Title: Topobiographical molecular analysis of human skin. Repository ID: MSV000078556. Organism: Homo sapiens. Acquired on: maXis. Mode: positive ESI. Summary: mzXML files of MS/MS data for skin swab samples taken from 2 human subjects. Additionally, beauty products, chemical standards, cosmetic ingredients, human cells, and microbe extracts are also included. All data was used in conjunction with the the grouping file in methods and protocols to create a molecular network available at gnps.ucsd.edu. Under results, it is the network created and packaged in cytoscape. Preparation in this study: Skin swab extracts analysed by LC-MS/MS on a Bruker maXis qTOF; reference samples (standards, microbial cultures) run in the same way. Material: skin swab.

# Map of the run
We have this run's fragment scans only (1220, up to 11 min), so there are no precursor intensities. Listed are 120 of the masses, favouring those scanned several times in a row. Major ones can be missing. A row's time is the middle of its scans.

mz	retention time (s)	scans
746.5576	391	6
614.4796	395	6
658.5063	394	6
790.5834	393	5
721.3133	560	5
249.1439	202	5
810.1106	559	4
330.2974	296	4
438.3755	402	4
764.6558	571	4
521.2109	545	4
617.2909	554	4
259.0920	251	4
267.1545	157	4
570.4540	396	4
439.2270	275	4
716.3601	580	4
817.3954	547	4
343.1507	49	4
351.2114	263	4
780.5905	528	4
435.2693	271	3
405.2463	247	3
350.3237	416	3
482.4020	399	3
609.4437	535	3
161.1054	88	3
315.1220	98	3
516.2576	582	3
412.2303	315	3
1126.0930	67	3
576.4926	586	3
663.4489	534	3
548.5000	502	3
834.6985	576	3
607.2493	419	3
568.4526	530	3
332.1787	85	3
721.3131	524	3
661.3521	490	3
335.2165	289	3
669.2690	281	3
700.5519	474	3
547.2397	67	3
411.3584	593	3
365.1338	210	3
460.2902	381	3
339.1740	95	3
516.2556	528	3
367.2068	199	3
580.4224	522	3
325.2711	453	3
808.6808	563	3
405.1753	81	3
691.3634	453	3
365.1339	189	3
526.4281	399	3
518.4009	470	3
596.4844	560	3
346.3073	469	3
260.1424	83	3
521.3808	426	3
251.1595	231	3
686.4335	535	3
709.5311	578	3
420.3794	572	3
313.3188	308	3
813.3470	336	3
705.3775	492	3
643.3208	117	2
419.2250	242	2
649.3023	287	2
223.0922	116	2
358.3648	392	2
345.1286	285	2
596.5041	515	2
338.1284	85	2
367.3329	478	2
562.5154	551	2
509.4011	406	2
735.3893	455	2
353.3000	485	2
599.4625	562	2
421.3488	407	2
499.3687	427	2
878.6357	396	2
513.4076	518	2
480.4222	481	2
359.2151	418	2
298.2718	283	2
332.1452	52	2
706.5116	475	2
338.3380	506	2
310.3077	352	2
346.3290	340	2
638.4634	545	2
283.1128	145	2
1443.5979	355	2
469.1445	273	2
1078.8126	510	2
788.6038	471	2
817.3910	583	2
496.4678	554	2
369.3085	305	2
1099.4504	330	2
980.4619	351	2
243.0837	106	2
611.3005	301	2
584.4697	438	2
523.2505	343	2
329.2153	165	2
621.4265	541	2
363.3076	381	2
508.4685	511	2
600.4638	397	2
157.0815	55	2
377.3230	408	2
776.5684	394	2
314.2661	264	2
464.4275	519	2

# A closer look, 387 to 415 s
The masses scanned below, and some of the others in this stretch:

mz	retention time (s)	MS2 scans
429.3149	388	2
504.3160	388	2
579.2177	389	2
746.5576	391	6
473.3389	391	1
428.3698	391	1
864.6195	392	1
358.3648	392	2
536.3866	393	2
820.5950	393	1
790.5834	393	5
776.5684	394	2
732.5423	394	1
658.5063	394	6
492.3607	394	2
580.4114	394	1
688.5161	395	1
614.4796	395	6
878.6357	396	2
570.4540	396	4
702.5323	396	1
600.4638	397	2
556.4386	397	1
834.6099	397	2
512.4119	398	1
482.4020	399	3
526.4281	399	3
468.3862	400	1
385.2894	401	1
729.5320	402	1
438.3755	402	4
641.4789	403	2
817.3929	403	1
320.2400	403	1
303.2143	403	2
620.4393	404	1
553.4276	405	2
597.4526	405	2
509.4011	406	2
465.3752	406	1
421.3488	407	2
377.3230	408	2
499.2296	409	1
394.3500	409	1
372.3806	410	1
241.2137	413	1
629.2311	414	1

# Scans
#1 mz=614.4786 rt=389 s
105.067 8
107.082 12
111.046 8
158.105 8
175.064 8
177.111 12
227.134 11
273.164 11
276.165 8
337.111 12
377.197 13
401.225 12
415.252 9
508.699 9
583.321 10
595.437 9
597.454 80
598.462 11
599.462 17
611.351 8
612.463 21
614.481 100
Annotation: Ion formula probably C31H68NO10+. This scan alone may not settle the call.

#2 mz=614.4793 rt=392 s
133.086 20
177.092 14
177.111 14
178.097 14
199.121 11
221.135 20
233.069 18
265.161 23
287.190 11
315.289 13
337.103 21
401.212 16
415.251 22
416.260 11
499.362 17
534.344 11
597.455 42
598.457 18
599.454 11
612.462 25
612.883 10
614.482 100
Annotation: Composition C31H68NO10+; not identified further. This scan alone may not settle the call.

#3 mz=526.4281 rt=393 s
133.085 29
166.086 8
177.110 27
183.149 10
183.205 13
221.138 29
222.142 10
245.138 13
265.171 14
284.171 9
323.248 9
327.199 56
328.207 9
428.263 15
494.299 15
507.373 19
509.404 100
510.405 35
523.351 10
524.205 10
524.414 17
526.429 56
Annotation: Ion formula probably C27H60NO8+. This scan alone may not settle the call. (p = 0.67).
Peak formulas, by exact mass:
  166.086 = C9H12NO2+
  245.138 = C12H21O5+
  284.171 = C11H26NO7+
  327.199 = C14H31O8+
  509.404 = C27H57O8+ (loss of NH3)
  526.429 = C27H60NO8+ precursor
Chance of each structure for C27H56O8 [M+NH4]+:
  CCCCCCCCCCCCCOCCOCCOCCOCCOCCOCCOCCO 0.14
  CC(C)CCCCCCCCCCOCCOCCOCCOCCOCCOCCOCCO 0.10
  none of these 0.76

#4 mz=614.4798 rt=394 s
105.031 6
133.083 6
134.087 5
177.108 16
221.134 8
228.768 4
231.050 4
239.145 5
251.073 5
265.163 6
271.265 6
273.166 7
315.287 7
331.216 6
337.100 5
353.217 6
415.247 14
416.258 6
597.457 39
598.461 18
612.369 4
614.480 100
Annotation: Composition C31H68NO10+; not identified further. This scan alone may not settle the call.

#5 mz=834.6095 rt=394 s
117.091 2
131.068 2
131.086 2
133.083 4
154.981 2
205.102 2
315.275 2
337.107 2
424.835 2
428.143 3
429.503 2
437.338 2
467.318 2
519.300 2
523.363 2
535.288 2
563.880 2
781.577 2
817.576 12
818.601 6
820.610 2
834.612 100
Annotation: Ion formula probably C41H88NO15+. This scan alone may not settle the call.

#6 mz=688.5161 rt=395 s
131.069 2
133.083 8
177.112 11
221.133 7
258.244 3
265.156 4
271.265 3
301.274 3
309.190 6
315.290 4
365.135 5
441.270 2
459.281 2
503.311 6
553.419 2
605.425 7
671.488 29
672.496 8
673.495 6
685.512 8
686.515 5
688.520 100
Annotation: Likely formula C34H70O12 ([M+NH4]+, ion C34H74NO12+). (p = 0.83). Likely class: Organooxygen compounds. This scan alone may not settle the call.
Peak formulas, by exact mass:
  131.069 = C6H11O3+
  177.112 = C8H17O4+
  221.133 = C17H17+
  258.244 = C15H32NO2+
  265.156 = C19H21O+
  301.274 = C18H37O3+
  309.190 = C14H29O7+
  459.281 = C20H43O11+
  671.488 = C34H71O12+ (loss of NH3)
Chance of each structure for C34H70O12 [M+NH4]+:
  CCCCCCCCCCCCOCCOCCOCCOCCOCCOCCOCCOCCOCCOCCOCCO 0.35
  none of these 0.65

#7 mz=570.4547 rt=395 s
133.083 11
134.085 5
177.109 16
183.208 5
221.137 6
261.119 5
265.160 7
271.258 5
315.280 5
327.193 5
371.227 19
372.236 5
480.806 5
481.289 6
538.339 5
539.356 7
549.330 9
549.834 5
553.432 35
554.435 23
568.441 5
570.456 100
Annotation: Ion formula probably C29H64NO9+. This scan alone may not settle the call.

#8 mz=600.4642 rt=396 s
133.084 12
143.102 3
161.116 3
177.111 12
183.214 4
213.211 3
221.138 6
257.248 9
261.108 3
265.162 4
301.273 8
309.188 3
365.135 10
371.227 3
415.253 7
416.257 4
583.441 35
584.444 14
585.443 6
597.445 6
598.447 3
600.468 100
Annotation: [M+NH4]+ of C30H62O10; a weak lead is Polidocanol, CCCCCCCCCCCCOCCOCCOCCOCCOCCOCCOCCOCCOCCO or something close to it. (p = 0.54).
Peak formulas, by exact mass:
  133.084 = C6H13O3+
  161.116 = C8H17O3+
  177.111 = C8H17O4+
  221.138 = C10H21O5+
  257.248 = C16H33O2+
  265.162 = C12H25O6+
  301.273 = C18H37O3+
  309.188 = C14H29O7+
  371.227 = C16H35O9+
  415.253 = C18H39O10+
  583.441 = C30H63O10+ (loss of NH3)

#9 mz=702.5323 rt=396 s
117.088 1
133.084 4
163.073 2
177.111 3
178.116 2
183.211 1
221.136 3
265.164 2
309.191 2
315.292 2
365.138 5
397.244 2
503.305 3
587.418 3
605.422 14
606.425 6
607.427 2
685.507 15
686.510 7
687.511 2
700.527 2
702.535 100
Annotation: Likely formula C35H72O12 ([M+NH4]+, ion C35H76NO12+). This scan alone may not settle the call. (p = 0.84).
Peak formulas, by exact mass:
  133.084 = C6H13O3+
  163.073 = C10H11O2+
  177.111 = C8H17O4+
  183.211 = C13H27+
  221.136 = C10H21O5+
  265.164 = C12H25O6+
  309.191 = C14H29O7+
  503.305 = C22H47O12+
  685.507 = C35H73O12+ (loss of NH3)
  702.535 = C35H76NO12+ precursor
Chance of each structure for C35H72O12 [M+NH4]+:
  CCCCCCCCCCCCCOCCOCCOCCOCCOCCOCCOCCOCCOCCOCCOCCO 0.24
  CC(C)CCCCCCCCCCOCCOCCOCCOCCOCCOCCOCCOCCOCCOCCOCCO 0.05
  none of these 0.71

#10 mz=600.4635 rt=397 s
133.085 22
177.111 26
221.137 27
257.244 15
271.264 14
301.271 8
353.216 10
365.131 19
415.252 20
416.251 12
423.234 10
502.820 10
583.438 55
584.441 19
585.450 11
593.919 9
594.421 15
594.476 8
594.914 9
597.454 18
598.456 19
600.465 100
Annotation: Ion formula probably C30H66NO10+.

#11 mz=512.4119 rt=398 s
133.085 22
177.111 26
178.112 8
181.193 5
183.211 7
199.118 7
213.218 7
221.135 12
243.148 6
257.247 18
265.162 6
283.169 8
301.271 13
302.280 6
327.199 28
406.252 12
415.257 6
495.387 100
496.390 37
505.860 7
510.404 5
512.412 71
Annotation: [M+NH4]+ of C26H54O8; a weak lead is Dodecylheptaglycol, CCCCCCCCCCCCOCCOCCOCCOCCOCCOCCOCCO or something close to it. (p = 0.56).
Peak formulas, by exact mass:
  133.085 = C6H13O3+
  177.111 = C8H17O4+
  181.193 = C13H25+
  183.211 = C13H27+
  213.218 = C14H29O+
  221.135 = C10H21O5+
  257.247 = C16H33O2+
  265.162 = C12H25O6+
  327.199 = C14H31O8+
  495.387 = C26H55O8+ (loss of NH3)
  512.412 = C26H58NO8+ precursor

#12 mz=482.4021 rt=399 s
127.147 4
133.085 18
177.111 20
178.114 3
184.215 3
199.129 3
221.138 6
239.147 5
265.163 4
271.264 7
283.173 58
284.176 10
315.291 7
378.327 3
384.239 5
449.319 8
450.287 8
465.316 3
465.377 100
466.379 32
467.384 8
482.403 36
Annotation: Likely formula C25H52O7 ([M+NH4]+, ion C25H56NO7+). (p = 0.86).
Peak formulas, by exact mass:
  239.147 = C10H23O6+
  265.163 = C12H25O6+
  283.173 = C12H27O7+
  465.377 = C25H53O7+ (loss of NH3)
  482.403 = C25H56NO7+ precursor
Chance of each structure for C25H52O7 [M+NH4]+:
  CCCCCCCCCCCCCOCCOCCOCCOCCOCCOCCO 0.33
  CC(C)CCCCCCCCCCOCCOCCOCCOCCOCCOCCO 0.15
  none of these 0.52

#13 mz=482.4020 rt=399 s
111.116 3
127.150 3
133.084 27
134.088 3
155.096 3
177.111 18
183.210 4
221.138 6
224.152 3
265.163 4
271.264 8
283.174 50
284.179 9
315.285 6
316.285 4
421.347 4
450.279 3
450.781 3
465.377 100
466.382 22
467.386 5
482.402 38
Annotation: Likely formula C25H52O7 ([M+NH4]+, ion C25H56NO7+). (p = 0.87).
Peak formulas, by exact mass:
  183.210 = C13H27+
  283.174 = C12H27O7+
  465.377 = C25H53O7+ (loss of NH3)
  482.402 = C25H56NO7+ precursor
Chance of each structure for C25H52O7 [M+NH4]+:
  CCCCCCCCCCCCCOCCOCCOCCOCCOCCOCCO 0.33
  CC(C)CCCCCCCCCCOCCOCCOCCOCCOCCOCCO 0.15
  none of these 0.52

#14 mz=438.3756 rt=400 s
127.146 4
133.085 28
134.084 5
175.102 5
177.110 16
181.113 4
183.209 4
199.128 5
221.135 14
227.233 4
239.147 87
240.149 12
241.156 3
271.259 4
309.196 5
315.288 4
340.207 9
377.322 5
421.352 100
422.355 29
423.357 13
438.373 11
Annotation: Ion formula probably C23H52NO6+. (p = 0.53).
Peak formulas, by exact mass:
  221.135 = C10H21O5+
  239.147 = C10H23O6+
  377.322 = C21H45O5+ (loss of C2H7NO)
  421.352 = C23H49O6+ (loss of NH3)
  438.373 = C23H52NO6+ precursor
Chance of each structure for C23H48O6 [M+NH4]+:
  2-[2-[2-[2-(2-tridecoxyethoxy)ethoxy]ethoxy]ethoxy]ethanol, CCCCCCCCCCCCCOCCOCCOCCOCCOCCO 0.22
  none of these 0.78

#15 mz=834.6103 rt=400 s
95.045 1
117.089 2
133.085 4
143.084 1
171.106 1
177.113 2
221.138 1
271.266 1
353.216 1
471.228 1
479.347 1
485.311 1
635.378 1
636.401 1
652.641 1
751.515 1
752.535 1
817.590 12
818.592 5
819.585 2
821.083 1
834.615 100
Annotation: Likely formula C41H84O15 ([M+NH4]+, ion C41H88NO15+). (p = 0.77). Likely class: Organooxygen compounds. This scan alone may not settle the call.
Peak formulas, by exact mass:
  117.089 = C6H13O2+
  133.085 = C6H13O3+
  143.084 = C11H11+
  221.138 = C10H21O5+
  353.216 = C16H33O8+
  635.378 = C28H59O15+
  817.590 = C41H85O15+ (loss of NH3)
  834.615 = C41H88NO15+ precursor
Chance of each structure for C41H84O15 [M+NH4]+:
  CCCCCCCCCCCCCOCCOCCOCCOCCOCCOCCOCCOCCOCCOCCOCCOCCOCCOCCO 0.13
  CC(C)CCCCCCCCCCOCCOCCOCCOCCOCCOCCOCCOCCOCCOCCOCCOCCOCCOCCO 0.04
  none of these 0.83

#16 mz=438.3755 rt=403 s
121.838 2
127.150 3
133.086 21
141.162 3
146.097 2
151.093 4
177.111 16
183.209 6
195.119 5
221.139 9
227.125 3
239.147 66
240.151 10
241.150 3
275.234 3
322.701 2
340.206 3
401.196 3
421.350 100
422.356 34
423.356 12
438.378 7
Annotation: Ion formula probably C23H52NO6+. (p = 0.53).
Peak formulas, by exact mass:
  183.209 = C13H27+
  239.147 = C10H23O6+
  421.350 = C23H49O6+ (loss of NH3)
  438.378 = C23H52NO6+ precursor
Chance of each structure for C23H48O6 [M+NH4]+:
  2-[2-[2-[2-(2-tridecoxyethoxy)ethoxy]ethoxy]ethoxy]ethanol, CCCCCCCCCCCCCOCCOCCOCCOCCOCCO 0.22
  none of these 0.78

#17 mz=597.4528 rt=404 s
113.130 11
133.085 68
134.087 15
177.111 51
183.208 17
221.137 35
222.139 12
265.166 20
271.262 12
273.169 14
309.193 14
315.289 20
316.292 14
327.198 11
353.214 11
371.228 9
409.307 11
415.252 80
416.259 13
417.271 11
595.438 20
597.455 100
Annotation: Likely formula C31H64O10 ([M+H]+, ion C31H65O10+). (p = 0.89). Likely class: Organooxygen compounds.
Peak formulas, by exact mass:
  113.130 = C8H17+
  133.085 = C6H13O3+
  177.111 = C8H17O4+
  183.208 = C13H27+
  221.137 = C10H21O5+
  271.262 = C17H35O2+
  273.169 = C14H25O5+
  309.193 = C14H29O7+
  315.289 = C19H39O3+
  327.198 = C14H31O8+
  353.214 = C16H33O8+
  371.228 = C16H35O9+
  415.252 = C18H39O10+
  597.455 = C31H65O10+ precursor
Chance of each structure for C31H64O10 [M+H]+:
  CCCCCCCCCCCCCOCCOCCOCCOCCOCCOCCOCCOCCOCCO 0.15
  CC(C)CCCCCCCCCCOCCOCCOCCOCCOCCOCCOCCOCCOCCO 0.05
  none of these 0.80

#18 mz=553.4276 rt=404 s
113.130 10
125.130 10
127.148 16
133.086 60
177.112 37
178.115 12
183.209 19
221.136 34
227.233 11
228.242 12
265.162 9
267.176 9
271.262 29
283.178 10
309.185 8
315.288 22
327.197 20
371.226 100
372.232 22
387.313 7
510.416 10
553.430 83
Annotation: Ion formula probably C29H61O9+. This scan alone may not settle the call. (p = 0.72).
Peak formulas, by exact mass:
  113.130 = C8H17+
  127.148 = C9H19+
  133.086 = C6H13O3+
  177.112 = C8H17O4+
  183.209 = C13H27+
  221.136 = C10H21O5+
  227.233 = C15H31O+
  265.162 = C12H25O6+
  267.176 = C12H27O6+
  271.262 = C17H35O2+
  315.288 = C19H39O3+
  327.197 = C14H31O8+
  371.226 = C16H35O9+
  553.430 = C29H61O9+ precursor

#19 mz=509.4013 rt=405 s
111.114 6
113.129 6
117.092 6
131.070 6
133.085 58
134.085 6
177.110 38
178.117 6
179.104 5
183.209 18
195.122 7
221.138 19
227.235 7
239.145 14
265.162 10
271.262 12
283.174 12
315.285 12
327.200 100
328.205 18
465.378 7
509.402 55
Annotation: Likely formula C27H56O8 ([M+H]+, ion C27H57O8+). This scan alone may not settle the call. (p = 0.78).
Peak formulas, by exact mass:
  111.114 = C8H15+
  131.070 = C6H11O3+
  179.104 = C11H15O2+
  183.209 = C13H27+
  195.122 = C8H19O5+
  227.235 = C15H31O+
  239.145 = C10H23O6+
  265.162 = C12H25O6+
  271.262 = C17H35O2+
  283.174 = C12H27O7+
  315.285 = C19H39O3+
  327.200 = C14H31O8+
  465.378 = C25H53O7+ (loss of C2H4O)
  509.402 = C27H57O8+ precursor
Chance of each structure for C27H56O8 [M+H]+:
  CCCCCCCCCCCCCOCCOCCOCCOCCOCCOCCOCCO 0.20
  CC(C)CCCCCCCCCCOCCOCCOCCOCCOCCOCCOCCO 0.08
  none of these 0.72

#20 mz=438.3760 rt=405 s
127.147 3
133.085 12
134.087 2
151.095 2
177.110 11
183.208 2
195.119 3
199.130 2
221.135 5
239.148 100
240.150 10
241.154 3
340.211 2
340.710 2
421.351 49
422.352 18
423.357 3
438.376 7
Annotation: Ion formula probably C23H52NO6+. (p = 0.53).
Peak formulas, by exact mass:
  221.135 = C10H21O5+
  239.148 = C10H23O6+
  421.351 = C23H49O6+ (loss of NH3)
  438.376 = C23H52NO6+ precursor
Chance of each structure for C23H48O6 [M+NH4]+:
  2-[2-[2-[2-(2-tridecoxyethoxy)ethoxy]ethoxy]ethoxy]ethanol, CCCCCCCCCCCCCOCCOCCOCCOCCOCCO 0.22
  none of these 0.78

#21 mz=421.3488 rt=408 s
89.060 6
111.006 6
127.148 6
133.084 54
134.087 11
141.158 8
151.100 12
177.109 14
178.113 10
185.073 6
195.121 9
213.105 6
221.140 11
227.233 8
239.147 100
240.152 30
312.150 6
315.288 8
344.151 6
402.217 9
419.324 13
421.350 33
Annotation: Likely formula C23H48O6 ([M+H]+, ion C23H49O6+). This scan alone may not settle the call. (p = 0.88).
Peak formulas, by exact mass:
  127.148 = C9H19+
  195.121 = C8H19O5+
  239.147 = C10H23O6+
  315.288 = C19H39O3+
  421.350 = C23H49O6+ precursor
Chance of each structure for C23H48O6 [M+H]+:
  2-[2-[2-[2-(2-tridecoxyethoxy)ethoxy]ethoxy]ethoxy]ethanol, CCCCCCCCCCCCCOCCOCCOCCOCCOCCO 0.13
  CC(C)CCCCCCCCCCOCCOCCOCCOCCOCCO 0.04
  none of these 0.83

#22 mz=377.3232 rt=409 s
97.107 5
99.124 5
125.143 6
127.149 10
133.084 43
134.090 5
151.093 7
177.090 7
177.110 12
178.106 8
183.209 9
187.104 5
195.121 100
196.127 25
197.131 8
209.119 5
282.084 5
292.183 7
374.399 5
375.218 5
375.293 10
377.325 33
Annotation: Ion formula probably C21H45O5+. (p = 0.69).
Peak formulas, by exact mass:
  127.149 = C9H19+
  183.209 = C13H27+
  195.121 = C8H19O5+
  377.325 = C21H45O5+ precursor
Chance of each structure for C21H44O5 [M+H]+:
  2-[2-[2-(2-tridecoxyethoxy)ethoxy]ethoxy]ethanol, CCCCCCCCCCCCCOCCOCCOCCOCCO 0.13
  none of these 0.87

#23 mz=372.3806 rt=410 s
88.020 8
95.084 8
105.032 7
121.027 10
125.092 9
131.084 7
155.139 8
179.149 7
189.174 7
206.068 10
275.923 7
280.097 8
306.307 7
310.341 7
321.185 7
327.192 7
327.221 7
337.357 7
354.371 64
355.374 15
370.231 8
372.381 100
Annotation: Ion formula probably C23H50NO2+. This scan alone may not settle the call.

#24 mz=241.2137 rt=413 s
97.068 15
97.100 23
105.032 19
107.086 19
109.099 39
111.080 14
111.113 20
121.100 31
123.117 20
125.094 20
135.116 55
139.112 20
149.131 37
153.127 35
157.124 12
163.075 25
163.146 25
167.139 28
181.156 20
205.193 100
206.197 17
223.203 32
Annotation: Ion formula probably C15H29O2+. This scan alone may not settle the call. (p = 0.82).
Peak formulas, by exact mass:
  97.100 = C7H13+
  107.086 = C8H11+
  109.099 = C8H13+
  111.080 = C7H11O+
  121.100 = C9H13+
  123.117 = C9H15+
  125.094 = C8H13O+
  139.112 = C9H15O+
  153.127 = C10H17O+ (loss of C5H12O)
  163.146 = C12H19+
  181.156 = C12H21O+ (loss of C3H8O)
  205.193 = C15H25+ (loss of 2 H2O)
  223.203 = C15H27O+ (loss of H2O)

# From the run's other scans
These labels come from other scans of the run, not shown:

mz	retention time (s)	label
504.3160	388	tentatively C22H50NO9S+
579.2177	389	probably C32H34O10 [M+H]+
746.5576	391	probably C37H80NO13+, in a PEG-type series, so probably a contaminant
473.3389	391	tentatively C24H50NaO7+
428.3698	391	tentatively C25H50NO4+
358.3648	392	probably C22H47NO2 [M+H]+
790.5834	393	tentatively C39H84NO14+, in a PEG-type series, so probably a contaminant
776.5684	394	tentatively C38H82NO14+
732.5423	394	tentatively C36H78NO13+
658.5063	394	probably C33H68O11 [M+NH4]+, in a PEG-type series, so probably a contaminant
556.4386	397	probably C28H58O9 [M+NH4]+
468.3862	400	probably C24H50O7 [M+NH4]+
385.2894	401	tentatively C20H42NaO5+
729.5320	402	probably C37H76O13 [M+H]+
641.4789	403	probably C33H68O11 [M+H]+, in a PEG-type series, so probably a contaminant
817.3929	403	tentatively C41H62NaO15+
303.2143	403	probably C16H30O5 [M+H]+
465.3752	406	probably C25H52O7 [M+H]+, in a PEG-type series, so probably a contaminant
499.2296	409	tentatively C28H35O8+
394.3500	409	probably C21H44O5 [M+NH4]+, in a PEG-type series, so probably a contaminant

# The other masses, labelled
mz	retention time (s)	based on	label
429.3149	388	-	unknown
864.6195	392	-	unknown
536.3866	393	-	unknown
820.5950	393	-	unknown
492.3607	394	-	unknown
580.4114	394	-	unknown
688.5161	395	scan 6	probably C34H70O12 [M+NH4]+
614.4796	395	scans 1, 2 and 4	tentatively C31H68NO10+, in a PEG-type series, so probably a contaminant
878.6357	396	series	likely a PEG-type polymer or detergent, one of a series 44.026 Da apart in neutral mass
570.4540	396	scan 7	tentatively C29H64NO9+, in a PEG-type series, so probably a contaminant
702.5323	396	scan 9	probably C35H72O12 [M+NH4]+, in a PEG-type series, so probably a contaminant
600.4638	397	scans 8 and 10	tentatively Polidocanol or an isomer, C30H62O10 [M+NH4]+, usually a lab contaminant
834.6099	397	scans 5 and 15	probably C41H84O15 [M+NH4]+, in a PEG-type series, so probably a contaminant
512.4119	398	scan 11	tentatively Dodecylheptaglycol or an isomer, C26H54O8 [M+NH4]+, usually a lab contaminant
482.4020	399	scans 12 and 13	probably C25H52O7 [M+NH4]+, in a PEG-type series, so probably a contaminant
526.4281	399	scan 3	tentatively C27H60NO8+, in a PEG-type series, so probably a contaminant
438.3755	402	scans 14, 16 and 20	tentatively C23H52NO6+, in a PEG-type series, so probably a contaminant
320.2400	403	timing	probably [M+NH4]+ of the molecule that gives 303.2143 (C16H30O5)
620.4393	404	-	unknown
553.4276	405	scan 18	tentatively C29H61O9+, in a PEG-type series, so probably a contaminant
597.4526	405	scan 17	probably C31H64O10 [M+H]+, in a PEG-type series, so probably a contaminant
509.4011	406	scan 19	probably C27H56O8 [M+H]+, in a PEG-type series, so probably a contaminant
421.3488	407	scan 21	probably C23H48O6 [M+H]+, in a PEG-type series, so probably a contaminant
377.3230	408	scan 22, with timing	probably [M+H]+ of the molecule that gives 394.3500 (C21H44O5), in a PEG-type series, so probably a contaminant
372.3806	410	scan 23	tentatively C23H50NO2+
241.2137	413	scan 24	tentatively C15H29O2+
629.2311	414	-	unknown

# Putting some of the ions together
- At 403 s, 2 masses probably come from one molecule, C16H30O5: 303.2143 [M+H]+ and 320.2400 [M+NH4]+.
- At 409 s, 2 masses probably come from one molecule, C21H44O5, in a PEG-type series, so probably a contaminant: 394.3500 [M+NH4]+ and 377.3230 [M+H]+.